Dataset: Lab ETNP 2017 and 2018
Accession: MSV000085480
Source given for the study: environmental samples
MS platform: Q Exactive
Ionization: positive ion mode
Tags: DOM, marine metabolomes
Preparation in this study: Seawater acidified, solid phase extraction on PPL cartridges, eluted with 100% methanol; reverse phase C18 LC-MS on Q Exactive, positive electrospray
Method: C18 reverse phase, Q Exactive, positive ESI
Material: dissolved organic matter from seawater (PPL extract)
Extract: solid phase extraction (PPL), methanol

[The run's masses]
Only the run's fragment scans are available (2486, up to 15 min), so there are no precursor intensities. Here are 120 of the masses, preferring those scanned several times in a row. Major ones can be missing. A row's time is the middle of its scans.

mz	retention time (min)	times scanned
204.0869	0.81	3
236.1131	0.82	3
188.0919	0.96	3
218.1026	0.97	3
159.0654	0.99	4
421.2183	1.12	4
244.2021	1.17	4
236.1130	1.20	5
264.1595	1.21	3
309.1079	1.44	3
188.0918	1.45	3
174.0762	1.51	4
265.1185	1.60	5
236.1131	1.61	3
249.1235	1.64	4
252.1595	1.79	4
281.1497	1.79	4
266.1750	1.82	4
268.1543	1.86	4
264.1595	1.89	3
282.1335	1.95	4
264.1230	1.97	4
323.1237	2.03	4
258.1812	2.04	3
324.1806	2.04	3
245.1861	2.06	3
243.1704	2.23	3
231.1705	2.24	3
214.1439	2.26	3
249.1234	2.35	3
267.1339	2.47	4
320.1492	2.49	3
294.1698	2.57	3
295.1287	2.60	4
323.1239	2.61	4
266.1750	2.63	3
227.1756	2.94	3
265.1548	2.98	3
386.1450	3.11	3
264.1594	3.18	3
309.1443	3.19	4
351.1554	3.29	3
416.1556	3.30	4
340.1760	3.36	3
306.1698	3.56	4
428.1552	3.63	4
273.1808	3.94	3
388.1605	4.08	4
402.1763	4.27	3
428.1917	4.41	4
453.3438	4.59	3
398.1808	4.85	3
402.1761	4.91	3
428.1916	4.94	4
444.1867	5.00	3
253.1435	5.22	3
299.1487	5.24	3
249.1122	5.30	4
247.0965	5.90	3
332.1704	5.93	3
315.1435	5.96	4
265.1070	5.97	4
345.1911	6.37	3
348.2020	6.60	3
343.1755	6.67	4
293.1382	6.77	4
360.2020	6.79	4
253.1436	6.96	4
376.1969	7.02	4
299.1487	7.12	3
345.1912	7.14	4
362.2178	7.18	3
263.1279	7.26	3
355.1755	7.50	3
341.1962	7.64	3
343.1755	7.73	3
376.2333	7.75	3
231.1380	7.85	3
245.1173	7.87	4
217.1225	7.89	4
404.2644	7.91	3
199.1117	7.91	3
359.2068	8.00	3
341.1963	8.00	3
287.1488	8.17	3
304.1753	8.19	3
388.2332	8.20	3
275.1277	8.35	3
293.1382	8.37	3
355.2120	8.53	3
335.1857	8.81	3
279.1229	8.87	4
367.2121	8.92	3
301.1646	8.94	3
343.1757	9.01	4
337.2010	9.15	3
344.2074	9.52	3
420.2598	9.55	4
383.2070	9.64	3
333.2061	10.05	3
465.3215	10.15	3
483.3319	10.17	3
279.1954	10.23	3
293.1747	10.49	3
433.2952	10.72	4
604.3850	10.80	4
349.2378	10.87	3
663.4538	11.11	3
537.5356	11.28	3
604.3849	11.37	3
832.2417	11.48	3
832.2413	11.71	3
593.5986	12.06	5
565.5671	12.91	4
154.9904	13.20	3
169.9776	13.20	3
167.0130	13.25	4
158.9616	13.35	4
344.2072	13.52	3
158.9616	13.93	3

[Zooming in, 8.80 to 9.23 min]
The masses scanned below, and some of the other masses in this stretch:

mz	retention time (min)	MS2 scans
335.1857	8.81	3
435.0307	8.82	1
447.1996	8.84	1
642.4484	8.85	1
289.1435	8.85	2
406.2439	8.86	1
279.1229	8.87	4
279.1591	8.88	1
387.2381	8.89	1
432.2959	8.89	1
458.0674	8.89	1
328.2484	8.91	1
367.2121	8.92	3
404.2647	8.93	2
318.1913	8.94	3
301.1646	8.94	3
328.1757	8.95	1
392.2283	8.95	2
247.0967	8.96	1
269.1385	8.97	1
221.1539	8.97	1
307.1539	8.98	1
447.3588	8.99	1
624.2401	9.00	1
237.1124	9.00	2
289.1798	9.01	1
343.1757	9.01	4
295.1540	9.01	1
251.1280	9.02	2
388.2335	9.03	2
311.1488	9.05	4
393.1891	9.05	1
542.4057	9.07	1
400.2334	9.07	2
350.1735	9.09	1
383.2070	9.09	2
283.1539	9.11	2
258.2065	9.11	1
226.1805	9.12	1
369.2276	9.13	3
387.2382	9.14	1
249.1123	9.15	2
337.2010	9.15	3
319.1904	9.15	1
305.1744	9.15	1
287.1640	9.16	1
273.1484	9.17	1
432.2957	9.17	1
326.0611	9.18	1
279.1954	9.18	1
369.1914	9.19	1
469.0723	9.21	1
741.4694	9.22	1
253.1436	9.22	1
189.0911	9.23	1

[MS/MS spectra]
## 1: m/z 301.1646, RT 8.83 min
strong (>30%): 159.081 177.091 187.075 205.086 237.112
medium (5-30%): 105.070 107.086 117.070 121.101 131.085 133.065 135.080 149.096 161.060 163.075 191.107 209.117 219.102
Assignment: Likely formula C15H24O6 ([M+H]+, ion C15H25O6+).
Peaks: 237.112 C13H17O4+; 219.102 C13H15O3+; 209.117 C12H17O3+ (C3H8O3 lost); 205.086 C12H13O3+; 191.107 C12H15O2+; 187.075 C12H11O2+; 163.075 C10H11O2+; 161.060 C10H9O2+; 159.081 C11H11O+; 149.096 C10H13O+ (C5H12O5 lost); 135.080 C9H11O+ (C6H14O5 lost); 133.065 C9H9O+; 131.085 C10H11+; 121.101 C9H13+ (C6H12O6 lost); 117.070 C9H9+; 107.086 C8H11+ (C7H14O6 lost); 105.070 C8H9+ (C7H16O6 lost)

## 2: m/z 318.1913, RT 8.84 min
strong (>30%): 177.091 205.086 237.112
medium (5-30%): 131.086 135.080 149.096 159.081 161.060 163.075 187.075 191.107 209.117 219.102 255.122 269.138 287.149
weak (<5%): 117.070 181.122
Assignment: Elutes with scan 1, and the two masses fit one molecule, C15H24O6, as [M+H]+ there and [M+NH4]+ here. The ion is then C15H28NO6+.
Peaks: 287.149 C14H23O6+ (CH5N lost); 269.138 C14H21O5+; 255.122 C13H19O5+; 237.112 C13H17O4+; 219.102 C13H15O3+; 209.117 C12H17O3+; 205.086 C12H13O3+; 191.107 C12H15O2+; 187.075 C12H11O2+; 181.122 C11H17O2+ (C4H11NO4 lost); 163.075 C10H11O2+; 161.060 C10H9O2+; 159.081 C11H11O+; 149.096 C10H13O+; 135.080 C9H11O+; 131.086 C10H11+

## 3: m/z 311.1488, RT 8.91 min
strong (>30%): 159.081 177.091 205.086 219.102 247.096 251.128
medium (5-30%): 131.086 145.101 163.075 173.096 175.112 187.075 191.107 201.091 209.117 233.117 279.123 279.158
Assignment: Likely formula C16H22O6 ([M+H]+, ion C16H23O6+).
Peaks: 279.123 C15H19O5+ (CH4O lost); 251.128 C14H19O4+ (C2H4O2 lost); 247.096 C14H15O4+; 233.117 C14H17O3+ (C2H6O3 lost); 219.102 C13H15O3+ (C3H8O3 lost); 209.117 C12H17O3+ (C4H6O3 lost); 205.086 C12H13O3+ (C4H10O3 lost); 201.091 C13H13O2+; 191.107 C12H15O2+ (C4H8O4 lost); 177.091 C11H13O2+ (C5H10O4 lost); 175.112 C12H15O+ (C4H8O5 lost); 173.096 C12H13O+ (C4H10O5 lost); 163.075 C10H11O2+ (C6H12O4 lost); 159.081 C11H11O+ (C5H12O5 lost); 131.086 C10H11+ (C6H12O6 lost)
Ranked candidates for C16H22O6 [M+H]+: 0.12 COC(=O)CCc1oc(CCCC(C)=O)c(C)c1C(=O)OC; 0.03 trimethyl 6,7-dimethylidenecyclooctane-1,1,4-tricarboxylate, C=C1CC(C(=O)OC)CCC(C(=O)OC)(C(=O)OC)CC1=C; 0.85 none of these

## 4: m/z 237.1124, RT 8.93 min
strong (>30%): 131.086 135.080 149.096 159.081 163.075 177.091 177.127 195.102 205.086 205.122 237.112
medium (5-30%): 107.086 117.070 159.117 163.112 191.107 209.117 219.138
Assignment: Ion formula C13H17O4+; adduct and structure open. May be an in-source fragment.
Peaks: 237.112 C13H17O4+ (precursor); 209.117 C12H17O3+ (CO lost); 205.086 C12H13O3+ (CH4O lost); 195.102 C11H15O3+ (C2H2O lost); 191.107 C12H15O2+ (CH2O2 lost); 177.091 C11H13O2+ (C2H4O2 lost); 163.112 C11H15O+ (C2H2O3 lost); 163.075 C10H11O2+ (C3H6O2 lost); 159.117 C12H15+ (CH2O4 lost); 159.081 C11H11O+ (C2H6O3 lost); 149.096 C10H13O+ (C3H4O3 lost); 135.080 C9H11O+ (C4H6O3 lost); 131.086 C10H11+ (C3H6O4 lost); 117.070 C9H9+ (C4H8O4 lost); 107.086 C8H11+ (C5H6O4 lost)

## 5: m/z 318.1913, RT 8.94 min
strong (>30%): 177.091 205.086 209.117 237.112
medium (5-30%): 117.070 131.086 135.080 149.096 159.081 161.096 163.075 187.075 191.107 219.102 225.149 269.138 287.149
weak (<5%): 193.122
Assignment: Elutes with scan 1, and the two masses fit one molecule, C15H24O6, as [M+H]+ there and [M+NH4]+ here. The ion is then C15H28NO6+.
Peaks: 287.149 C14H23O6+ (CH5N lost); 269.138 C14H21O5+; 237.112 C13H17O4+; 225.149 C13H21O3+ (C2H7NO3 lost); 219.102 C13H15O3+; 209.117 C12H17O3+; 205.086 C12H13O3+; 193.122 C12H17O2+; 191.107 C12H15O2+; 187.075 C12H11O2+; 163.075 C10H11O2+; 161.096 C11H13O+; 159.081 C11H11O+; 149.096 C10H13O+; 135.080 C9H11O+; 131.086 C10H11+; 117.070 C9H9+

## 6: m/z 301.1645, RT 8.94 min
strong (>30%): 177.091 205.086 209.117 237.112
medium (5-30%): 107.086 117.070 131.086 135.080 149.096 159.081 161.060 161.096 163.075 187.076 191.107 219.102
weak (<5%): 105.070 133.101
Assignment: Likely formula C15H24O6 ([M+H]+, ion C15H25O6+).
Peaks: 237.112 C13H17O4+; 219.102 C13H15O3+; 209.117 C12H17O3+ (C3H8O3 lost); 205.086 C12H13O3+; 191.107 C12H15O2+; 187.076 C12H11O2+; 163.075 C10H11O2+; 161.096 C11H13O+; 161.060 C10H9O2+; 159.081 C11H11O+; 149.096 C10H13O+ (C5H12O5 lost); 135.080 C9H11O+ (C6H14O5 lost); 133.101 C10H13+ (C5H12O6 lost); 131.086 C10H11+; 117.070 C9H9+; 107.086 C8H11+ (C7H14O6 lost)

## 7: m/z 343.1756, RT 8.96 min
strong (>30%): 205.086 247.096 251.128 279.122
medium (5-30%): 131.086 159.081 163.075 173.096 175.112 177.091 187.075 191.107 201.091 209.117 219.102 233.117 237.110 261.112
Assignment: Likely formula C17H26O7 ([M+H]+, ion C17H27O7+).
Peaks: 279.122 C15H19O5+; 261.112 C15H17O4+; 251.128 C14H19O4+ (C3H8O3 lost); 247.096 C14H15O4+; 233.117 C14H17O3+; 209.117 C12H17O3+ (C5H10O4 lost); 191.107 C12H15O2+ (C5H12O5 lost); 187.075 C12H11O2+; 177.091 C11H13O2+ (C6H14O5 lost); 175.112 C12H15O+ (C5H12O6 lost); 173.096 C12H13O+; 163.075 C10H11O2+ (C7H16O5 lost); 159.081 C11H11O+; 131.086 C10H11+

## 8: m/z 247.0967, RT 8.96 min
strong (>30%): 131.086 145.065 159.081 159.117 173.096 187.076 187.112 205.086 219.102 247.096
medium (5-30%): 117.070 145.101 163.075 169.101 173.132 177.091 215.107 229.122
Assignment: Ion formula C14H15O4+; adduct and structure open.
Peaks: 247.096 C14H15O4+ (precursor); 219.102 C13H15O3+ (CO lost); 205.086 C12H13O3+ (C2H2O lost); 187.076 C12H11O2+ (C2H4O2 lost); 177.091 C11H13O2+ (C3H2O2 lost); 173.096 C12H13O+ (C2H2O3 lost); 169.101 C13H13+ (CH2O4 lost); 163.075 C10H11O2+ (C4H4O2 lost); 159.117 C12H15+ (C2O4 lost); 159.081 C11H11O+ (C3H4O3 lost); 145.065 C10H9O+ (C4H6O3 lost); 131.086 C10H11+ (C4H4O4 lost); 117.070 C9H9+ (C5H6O4 lost)

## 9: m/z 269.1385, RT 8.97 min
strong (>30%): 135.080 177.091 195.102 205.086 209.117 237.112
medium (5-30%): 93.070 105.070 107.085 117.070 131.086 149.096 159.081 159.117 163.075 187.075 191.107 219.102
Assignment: Ion formula C14H21O5+; adduct and structure open.
Peaks: 237.112 C13H17O4+ (CH4O lost); 219.102 C13H15O3+; 209.117 C12H17O3+ (C2H4O2 lost); 205.086 C12H13O3+; 195.102 C11H15O3+ (C3H6O2 lost); 191.107 C12H15O2+ (C2H6O3 lost); 187.075 C12H11O2+; 177.091 C11H13O2+ (C3H8O3 lost); 163.075 C10H11O2+ (C4H10O3 lost); 159.117 C12H15+ (C2H6O5 lost); 159.081 C11H11O+; 149.096 C10H13O+ (C4H8O4 lost); 135.080 C9H11O+ (C5H10O4 lost); 131.086 C10H11+ (C4H10O5 lost); 117.070 C9H9+ (C5H12O5 lost); 107.085 C8H11+ (C6H10O5 lost); 105.070 C8H9+ (C6H12O5 lost); 93.070 C7H9+ (C7H12O5 lost)

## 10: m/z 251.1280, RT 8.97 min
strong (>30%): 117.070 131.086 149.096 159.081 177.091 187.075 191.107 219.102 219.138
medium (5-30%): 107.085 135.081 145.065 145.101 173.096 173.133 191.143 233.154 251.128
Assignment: Ion formula C14H19O4+; adduct and structure open.
Peaks: 251.128 C14H19O4+ (precursor); 219.102 C13H15O3+ (CH4O lost); 191.107 C12H15O2+ (C2H4O2 lost); 187.075 C12H11O2+; 177.091 C11H13O2+ (C3H6O2 lost); 173.133 C13H17+ (CH2O4 lost); 173.096 C12H13O+ (C2H6O3 lost); 159.081 C11H11O+ (C3H8O3 lost); 149.096 C10H13O+ (C4H6O3 lost); 145.065 C10H9O+ (C4H10O3 lost); 135.081 C9H11O+ (C5H8O3 lost); 131.086 C10H11+ (C4H8O4 lost); 117.070 C9H9+ (C5H10O4 lost); 107.085 C8H11+ (C6H8O4 lost)

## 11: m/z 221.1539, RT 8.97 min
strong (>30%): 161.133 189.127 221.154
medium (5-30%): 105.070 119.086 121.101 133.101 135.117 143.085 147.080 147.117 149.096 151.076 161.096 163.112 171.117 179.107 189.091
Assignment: Ion formula C14H21O2+; adduct and structure open.
Peaks: 221.154 C14H21O2+ (precursor); 189.127 C13H17O+ (CH4O lost); 179.107 C11H15O2+ (C3H6 lost); 171.117 C13H15+; 163.112 C11H15O+ (C3H6O lost); 161.133 C12H17+ (C2H4O2 lost); 161.096 C11H13O+ (C3H8O lost); 151.076 C9H11O2+ (C5H10 lost); 149.096 C10H13O+ (C4H8O lost); 147.117 C11H15+ (C3H6O2 lost); 147.080 C10H11O+ (C4H10O lost); 143.085 C11H11+; 135.117 C10H15+ (C4H6O2 lost); 133.101 C10H13+ (C4H8O2 lost); 121.101 C9H13+ (C5H8O2 lost); 119.086 C9H11+ (C5H10O2 lost); 105.070 C8H9+ (C6H12O2 lost)

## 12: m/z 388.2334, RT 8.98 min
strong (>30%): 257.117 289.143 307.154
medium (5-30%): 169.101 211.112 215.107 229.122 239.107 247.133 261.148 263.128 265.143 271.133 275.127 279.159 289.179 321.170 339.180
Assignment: Likely formula C19H30O7 ([M+NH4]+, ion C19H34NO7+).
Peaks: 339.180 C18H27O6+; 321.170 C18H25O5+; 307.154 C17H23O5+; 289.179 C18H25O3+; 289.143 C17H21O4+; 279.159 C16H23O4+; 275.127 C16H19O4+; 271.133 C17H19O3+; 261.148 C16H21O3+; 257.117 C16H17O3+; 211.112 C15H15O+; 169.101 C13H13+

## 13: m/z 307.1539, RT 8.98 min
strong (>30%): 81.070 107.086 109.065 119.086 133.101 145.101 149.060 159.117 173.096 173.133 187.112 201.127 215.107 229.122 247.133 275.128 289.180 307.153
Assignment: Ion formula C17H23O5+; adduct and structure open.
Peaks: 307.153 C17H23O5+ (precursor); 275.128 C16H19O4+ (CH4O lost); 247.133 C15H19O3+ (C2H4O2 lost); 229.122 C15H17O2+ (C2H6O3 lost); 215.107 C14H15O2+ (C3H8O3 lost); 201.127 C14H17O+ (C3H6O4 lost); 187.112 C13H15O+ (C4H8O4 lost); 173.133 C13H17+ (C4H6O5 lost); 173.096 C12H13O+ (C5H10O4 lost); 159.117 C12H15+ (C5H8O5 lost); 149.060 C9H9O2+ (C8H14O3 lost); 133.101 C10H13+ (C7H10O5 lost); 119.086 C9H11+ (C8H12O5 lost); 109.065 C7H9O+ (C10H14O4 lost); 107.086 C8H11+; 81.070 C6H9+

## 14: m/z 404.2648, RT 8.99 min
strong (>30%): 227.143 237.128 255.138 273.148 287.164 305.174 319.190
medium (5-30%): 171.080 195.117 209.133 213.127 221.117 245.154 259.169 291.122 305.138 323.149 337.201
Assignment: Likely formula C20H34O7 ([M+NH4]+, ion C20H38NO7+).
Peaks: 337.201 C19H29O5+; 319.190 C19H27O4+; 305.174 C18H25O4+; 287.164 C18H23O3+; 273.148 C17H21O3+; 259.169 C17H23O2+; 221.117 C13H17O3+; 213.127 C15H17O+; 209.133 C16H17+; 195.117 C15H15+; 171.080 C12H11O+

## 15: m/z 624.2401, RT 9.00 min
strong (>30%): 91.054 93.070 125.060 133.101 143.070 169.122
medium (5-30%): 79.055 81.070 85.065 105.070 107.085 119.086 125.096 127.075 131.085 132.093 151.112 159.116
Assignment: Tentative formulas, best first: C28H38N3O13+ 0.56. Assuming C28H38N3O13+: assigned product ions: 169.122 C10H17O2+, 159.116 C12H15+, 151.112 C10H15O+, 143.070 C7H11O3+, 133.101 C10H13+, 131.085 C10H11+, 127.075 C7H11O2+, 125.096 C8H13O+, 125.060 C7H9O2+, 119.086 C9H11+, 107.085 C8H11+, 105.070 C8H9+, 93.070 C7H9+, 91.054 C7H7+, 85.065 C5H9O+, 81.070 C6H9+, 79.055 C6H7+.

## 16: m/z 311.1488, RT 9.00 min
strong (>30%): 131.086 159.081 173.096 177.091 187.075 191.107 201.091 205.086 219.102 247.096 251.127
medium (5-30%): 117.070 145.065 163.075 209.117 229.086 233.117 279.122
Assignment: Likely formula C16H22O6 ([M+H]+, ion C16H23O6+).
Peaks: 279.122 C15H19O5+ (CH4O lost); 251.127 C14H19O4+ (C2H4O2 lost); 247.096 C14H15O4+; 233.117 C14H17O3+ (C2H6O3 lost); 229.086 C14H13O3+; 219.102 C13H15O3+ (C3H8O3 lost); 209.117 C12H17O3+ (C4H6O3 lost); 205.086 C12H13O3+ (C4H10O3 lost); 201.091 C13H13O2+; 191.107 C12H15O2+ (C4H8O4 lost); 177.091 C11H13O2+ (C5H10O4 lost); 173.096 C12H13O+ (C4H10O5 lost); 163.075 C10H11O2+ (C6H12O4 lost); 159.081 C11H11O+ (C5H12O5 lost); 145.065 C10H9O+ (C6H14O5 lost); 131.086 C10H11+ (C6H12O6 lost); 117.070 C9H9+ (C7H14O6 lost)
Ranked candidates for C16H22O6 [M+H]+: 0.12 COC(=O)CCc1oc(CCCC(C)=O)c(C)c1C(=O)OC; 0.03 trimethyl 6,7-dimethylidenecyclooctane-1,1,4-tricarboxylate, C=C1CC(C(=O)OC)CCC(C(=O)OC)(C(=O)OC)CC1=C; 0.85 none of these

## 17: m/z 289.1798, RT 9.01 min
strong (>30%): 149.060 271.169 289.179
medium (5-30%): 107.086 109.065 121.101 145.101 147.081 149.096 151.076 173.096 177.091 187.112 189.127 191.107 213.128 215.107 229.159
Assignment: Ion formula C18H25O3+; adduct and structure open.
Peaks: 289.179 C18H25O3+ (precursor); 271.169 C18H23O2+ (H2O lost); 229.159 C16H21O+ (C2H4O2 lost); 215.107 C14H15O2+ (C4H10O lost); 213.128 C15H17O+ (C3H8O2 lost); 191.107 C12H15O2+ (C6H10O lost); 189.127 C13H17O+ (C5H8O2 lost); 187.112 C13H15O+ (C5H10O2 lost); 177.091 C11H13O2+ (C7H12O lost); 173.096 C12H13O+ (C6H12O2 lost); 151.076 C9H11O2+ (C9H14O lost); 149.096 C10H13O+ (C8H12O2 lost); 149.060 C9H9O2+ (C9H16O lost); 147.081 C10H11O+ (C8H14O2 lost); 121.101 C9H13+ (C9H12O3 lost); 109.065 C7H9O+ (C11H16O2 lost); 107.086 C8H11+ (C10H14O3 lost)

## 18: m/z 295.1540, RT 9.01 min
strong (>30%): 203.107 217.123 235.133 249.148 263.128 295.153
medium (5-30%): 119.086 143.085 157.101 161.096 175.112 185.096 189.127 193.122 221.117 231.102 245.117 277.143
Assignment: Likely formula C16H22O5 ([M+H]+, ion C16H23O5+).
Peaks: 295.153 C16H23O5+ (precursor); 277.143 C16H21O4+ (H2O lost); 263.128 C15H19O4+ (CH4O lost); 249.148 C15H21O3+ (CH2O2 lost); 245.117 C15H17O3+; 235.133 C14H19O3+ (C2H4O2 lost); 231.102 C14H15O3+; 221.117 C13H17O3+ (C3H6O2 lost); 217.123 C14H17O2+ (C2H6O3 lost); 203.107 C13H15O2+ (C3H8O3 lost); 193.122 C12H17O2+ (C4H6O3 lost); 189.127 C13H17O+ (C3H6O4 lost); 185.096 C13H13O+; 175.112 C12H15O+ (C4H8O4 lost); 161.096 C11H13O+ (C5H10O4 lost); 157.101 C12H13+ (C4H10O5 lost); 143.085 C11H11+ (C5H12O5 lost); 119.086 C9H11+ (C7H12O5 lost)

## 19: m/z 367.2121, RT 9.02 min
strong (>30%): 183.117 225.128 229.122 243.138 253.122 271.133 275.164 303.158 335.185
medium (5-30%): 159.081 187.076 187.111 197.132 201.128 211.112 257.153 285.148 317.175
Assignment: Likely formula C20H30O6 ([M+H]+, ion C20H31O6+).
Peaks: 335.185 C19H27O5+ (CH4O lost); 317.175 C19H25O4+; 303.158 C18H23O4+; 285.148 C18H21O3+; 275.164 C17H23O3+ (C3H8O3 lost); 271.133 C17H19O3+; 257.153 C17H21O2+; 253.122 C17H17O2+; 201.128 C14H17O+ (C6H14O5 lost); 197.132 C15H17+; 187.111 C13H15O+ (C7H16O5 lost); 187.076 C12H11O2+; 183.117 C14H15+; 159.081 C11H11O+

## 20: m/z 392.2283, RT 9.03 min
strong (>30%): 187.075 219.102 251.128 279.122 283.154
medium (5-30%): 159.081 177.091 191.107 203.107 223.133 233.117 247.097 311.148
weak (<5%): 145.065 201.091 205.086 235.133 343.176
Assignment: Likely formula C18H30O8 ([M+NH4]+, ion C18H34NO8+).
Peaks: 343.176 C17H27O7+; 311.148 C16H23O6+; 283.154 C15H23O5+; 279.122 C15H19O5+; 205.086 C12H13O3+; 203.107 C13H15O2+; 201.091 C13H13O2+; 191.107 C12H15O2+; 187.075 C12H11O2+; 177.091 C11H13O2+; 159.081 C11H11O+; 145.065 C10H9O+

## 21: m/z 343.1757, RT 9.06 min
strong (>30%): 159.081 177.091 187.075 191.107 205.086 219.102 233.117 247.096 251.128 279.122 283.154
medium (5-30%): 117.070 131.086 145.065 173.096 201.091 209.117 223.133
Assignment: Likely formula C17H26O7 ([M+H]+, ion C17H27O7+).
Peaks: 283.154 C15H23O5+ (C2H4O2 lost); 279.122 C15H19O5+; 251.128 C14H19O4+ (C3H8O3 lost); 247.096 C14H15O4+; 233.117 C14H17O3+; 223.133 C13H19O3+ (C4H8O4 lost); 209.117 C12H17O3+ (C5H10O4 lost); 191.107 C12H15O2+ (C5H12O5 lost); 187.075 C12H11O2+; 177.091 C11H13O2+ (C6H14O5 lost); 173.096 C12H13O+; 159.081 C11H11O+; 145.065 C10H9O+; 131.086 C10H11+; 117.070 C9H9+

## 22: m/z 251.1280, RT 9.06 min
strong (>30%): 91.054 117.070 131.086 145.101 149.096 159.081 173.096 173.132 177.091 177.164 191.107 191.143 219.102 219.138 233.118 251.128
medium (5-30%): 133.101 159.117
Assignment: Ion formula C14H19O4+; adduct and structure open.
Peaks: 251.128 C14H19O4+ (precursor); 233.118 C14H17O3+ (H2O lost); 219.102 C13H15O3+ (CH4O lost); 191.107 C12H15O2+ (C2H4O2 lost); 177.091 C11H13O2+ (C3H6O2 lost); 173.132 C13H17+ (CH2O4 lost); 173.096 C12H13O+ (C2H6O3 lost); 159.117 C12H15+ (C2H4O4 lost); 159.081 C11H11O+ (C3H8O3 lost); 149.096 C10H13O+ (C4H6O3 lost); 133.101 C10H13+ (C4H6O4 lost); 131.086 C10H11+ (C4H8O4 lost); 117.070 C9H9+ (C5H10O4 lost); 91.054 C7H7+ (C7H12O4 lost)

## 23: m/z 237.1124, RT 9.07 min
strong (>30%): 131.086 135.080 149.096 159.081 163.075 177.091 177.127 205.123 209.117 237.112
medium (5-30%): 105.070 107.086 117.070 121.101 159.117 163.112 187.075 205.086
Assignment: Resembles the [M+H-H2O]+ spectrum of artemisinin (CC1CCC2C(C)C(=O)OC3OC4(C)CCC1C32OO4, m/z 265.1434); the precursor differs by -C2H4. (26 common, 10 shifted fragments) That gives C13H17O4+. The scaffold is a hypothesis.
Peaks: 237.112 C13H17O4+ (precursor); 209.117 C12H17O3+ (CO lost); 177.091 C11H13O2+ (C2H4O2 lost); 163.112 C11H15O+ (C2H2O3 lost); 163.075 C10H11O2+ (C3H6O2 lost); 159.117 C12H15+ (CH2O4 lost); 159.081 C11H11O+ (C2H6O3 lost); 149.096 C10H13O+ (C3H4O3 lost); 135.080 C9H11O+ (C4H6O3 lost); 131.086 C10H11+ (C3H6O4 lost); 121.101 C9H13+ (C4H4O4 lost); 117.070 C9H9+ (C4H8O4 lost); 107.086 C8H11+ (C5H6O4 lost); 105.070 C8H9+ (C5H8O4 lost)

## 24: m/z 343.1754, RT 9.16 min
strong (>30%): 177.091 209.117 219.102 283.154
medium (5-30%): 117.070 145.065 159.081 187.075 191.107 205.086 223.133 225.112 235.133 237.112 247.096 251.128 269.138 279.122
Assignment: Likely formula C17H26O7 ([M+H]+, ion C17H27O7+).
Peaks: 283.154 C15H23O5+ (C2H4O2 lost); 279.122 C15H19O5+; 269.138 C14H21O5+ (C3H6O2 lost); 251.128 C14H19O4+ (C3H8O3 lost); 247.096 C14H15O4+; 237.112 C13H17O4+ (C4H10O3 lost); 235.133 C14H19O3+ (C3H8O4 lost); 225.112 C12H17O4+ (C5H10O3 lost); 223.133 C13H19O3+ (C4H8O4 lost); 209.117 C12H17O3+ (C5H10O4 lost); 191.107 C12H15O2+ (C5H12O5 lost); 187.075 C12H11O2+; 177.091 C11H13O2+ (C6H14O5 lost); 159.081 C11H11O+; 145.065 C10H9O+; 117.070 C9H9+

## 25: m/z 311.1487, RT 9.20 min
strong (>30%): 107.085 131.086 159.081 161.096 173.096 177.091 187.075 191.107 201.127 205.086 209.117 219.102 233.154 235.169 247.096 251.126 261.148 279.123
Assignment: Likely formula C16H22O6 ([M+H]+, ion C16H23O6+).
Peaks: 279.123 C15H19O5+ (CH4O lost); 247.096 C14H15O4+; 233.154 C15H21O2+ (CH2O4 lost); 219.102 C13H15O3+ (C3H8O3 lost); 209.117 C12H17O3+ (C4H6O3 lost); 205.086 C12H13O3+ (C4H10O3 lost); 201.127 C14H17O+ (C2H6O5 lost); 191.107 C12H15O2+ (C4H8O4 lost); 177.091 C11H13O2+ (C5H10O4 lost); 173.096 C12H13O+ (C4H10O5 lost); 161.096 C11H13O+ (C5H10O5 lost); 159.081 C11H11O+ (C5H12O5 lost); 131.086 C10H11+ (C6H12O6 lost); 107.085 C8H11+
Ranked candidates for C16H22O6 [M+H]+: 0.11 COC(=O)CCc1oc(CCCC(C)=O)c(C)c1C(=O)OC; 0.03 trimethyl 6,7-dimethylidenecyclooctane-1,1,4-tricarboxylate, C=C1CC(C(=O)OC)CCC(C(=O)OC)(C(=O)OC)CC1=C; 0.86 none of these

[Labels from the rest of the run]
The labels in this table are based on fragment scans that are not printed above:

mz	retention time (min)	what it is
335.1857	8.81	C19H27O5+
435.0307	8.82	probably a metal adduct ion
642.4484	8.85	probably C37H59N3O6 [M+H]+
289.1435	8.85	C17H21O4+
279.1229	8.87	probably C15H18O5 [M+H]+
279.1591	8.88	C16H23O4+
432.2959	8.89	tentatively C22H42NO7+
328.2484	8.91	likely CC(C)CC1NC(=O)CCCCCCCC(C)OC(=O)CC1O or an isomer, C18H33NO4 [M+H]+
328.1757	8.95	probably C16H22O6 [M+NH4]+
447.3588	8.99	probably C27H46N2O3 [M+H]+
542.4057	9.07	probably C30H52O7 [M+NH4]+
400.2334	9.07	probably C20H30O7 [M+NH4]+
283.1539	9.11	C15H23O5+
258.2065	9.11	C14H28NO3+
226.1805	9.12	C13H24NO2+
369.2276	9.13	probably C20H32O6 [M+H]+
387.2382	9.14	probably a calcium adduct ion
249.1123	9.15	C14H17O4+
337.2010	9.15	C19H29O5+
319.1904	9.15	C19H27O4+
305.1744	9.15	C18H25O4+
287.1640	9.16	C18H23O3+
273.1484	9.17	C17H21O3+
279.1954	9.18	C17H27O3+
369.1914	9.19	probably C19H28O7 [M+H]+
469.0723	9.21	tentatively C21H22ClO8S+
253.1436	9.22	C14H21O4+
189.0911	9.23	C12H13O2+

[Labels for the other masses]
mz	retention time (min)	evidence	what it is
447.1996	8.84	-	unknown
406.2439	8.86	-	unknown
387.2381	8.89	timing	probably [M+H]+ of the molecule that gives 404.2647 (C20H34O7)
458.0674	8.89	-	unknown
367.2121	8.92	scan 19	probably C20H30O6 [M+H]+
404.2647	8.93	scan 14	probably C20H34O7 [M+NH4]+
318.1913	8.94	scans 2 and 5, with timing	probably [M+NH4]+ of the molecule that gives 301.1646 (C15H24O6)
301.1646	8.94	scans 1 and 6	probably C15H24O6 [M+H]+
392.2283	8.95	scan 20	probably C18H30O8 [M+NH4]+
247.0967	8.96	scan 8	C14H15O4+
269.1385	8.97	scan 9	C14H21O5+
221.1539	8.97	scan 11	C14H21O2+
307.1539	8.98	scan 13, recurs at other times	C17H23O5+ (perhaps background, or a peak's tail)
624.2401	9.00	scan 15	unknown
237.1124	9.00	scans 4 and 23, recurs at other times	C13H17O4+ (perhaps background, or a peak's tail)
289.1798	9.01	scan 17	C18H25O3+
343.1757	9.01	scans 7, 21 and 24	probably C17H26O7 [M+H]+
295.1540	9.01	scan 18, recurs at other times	probably C16H22O5 [M+H]+ (perhaps background, or a peak's tail)
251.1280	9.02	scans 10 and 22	C14H19O4+
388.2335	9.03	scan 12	probably C19H30O7 [M+NH4]+
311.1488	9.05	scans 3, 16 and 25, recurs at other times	probably C16H22O6 [M+H]+ (perhaps background, or a peak's tail)
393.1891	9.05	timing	probably [M+Na]+ of the molecule that gives 388.2335 (C19H30O7)
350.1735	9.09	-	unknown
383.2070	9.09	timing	probably [M+H]+ of the molecule that gives 400.2334 (C20H30O7)
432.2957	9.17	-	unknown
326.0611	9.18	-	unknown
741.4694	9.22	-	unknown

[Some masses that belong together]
- At 8.93 min, 2 masses probably come from one molecule, C20H34O7: 404.2647 [M+NH4]+ and 387.2381 [M+H]+.
- At 8.94 min, 2 masses probably come from one molecule, C15H24O6: 301.1646 [M+H]+ and 318.1913 [M+NH4]+.
- At 9.03 min, 2 masses probably come from one molecule, C19H30O7: 388.2335 [M+NH4]+ and 393.1891 [M+Na]+.
- At 9.07 min, 2 masses probably come from one molecule, C20H30O7: 400.2334 [M+NH4]+ and 383.2070 [M+H]+.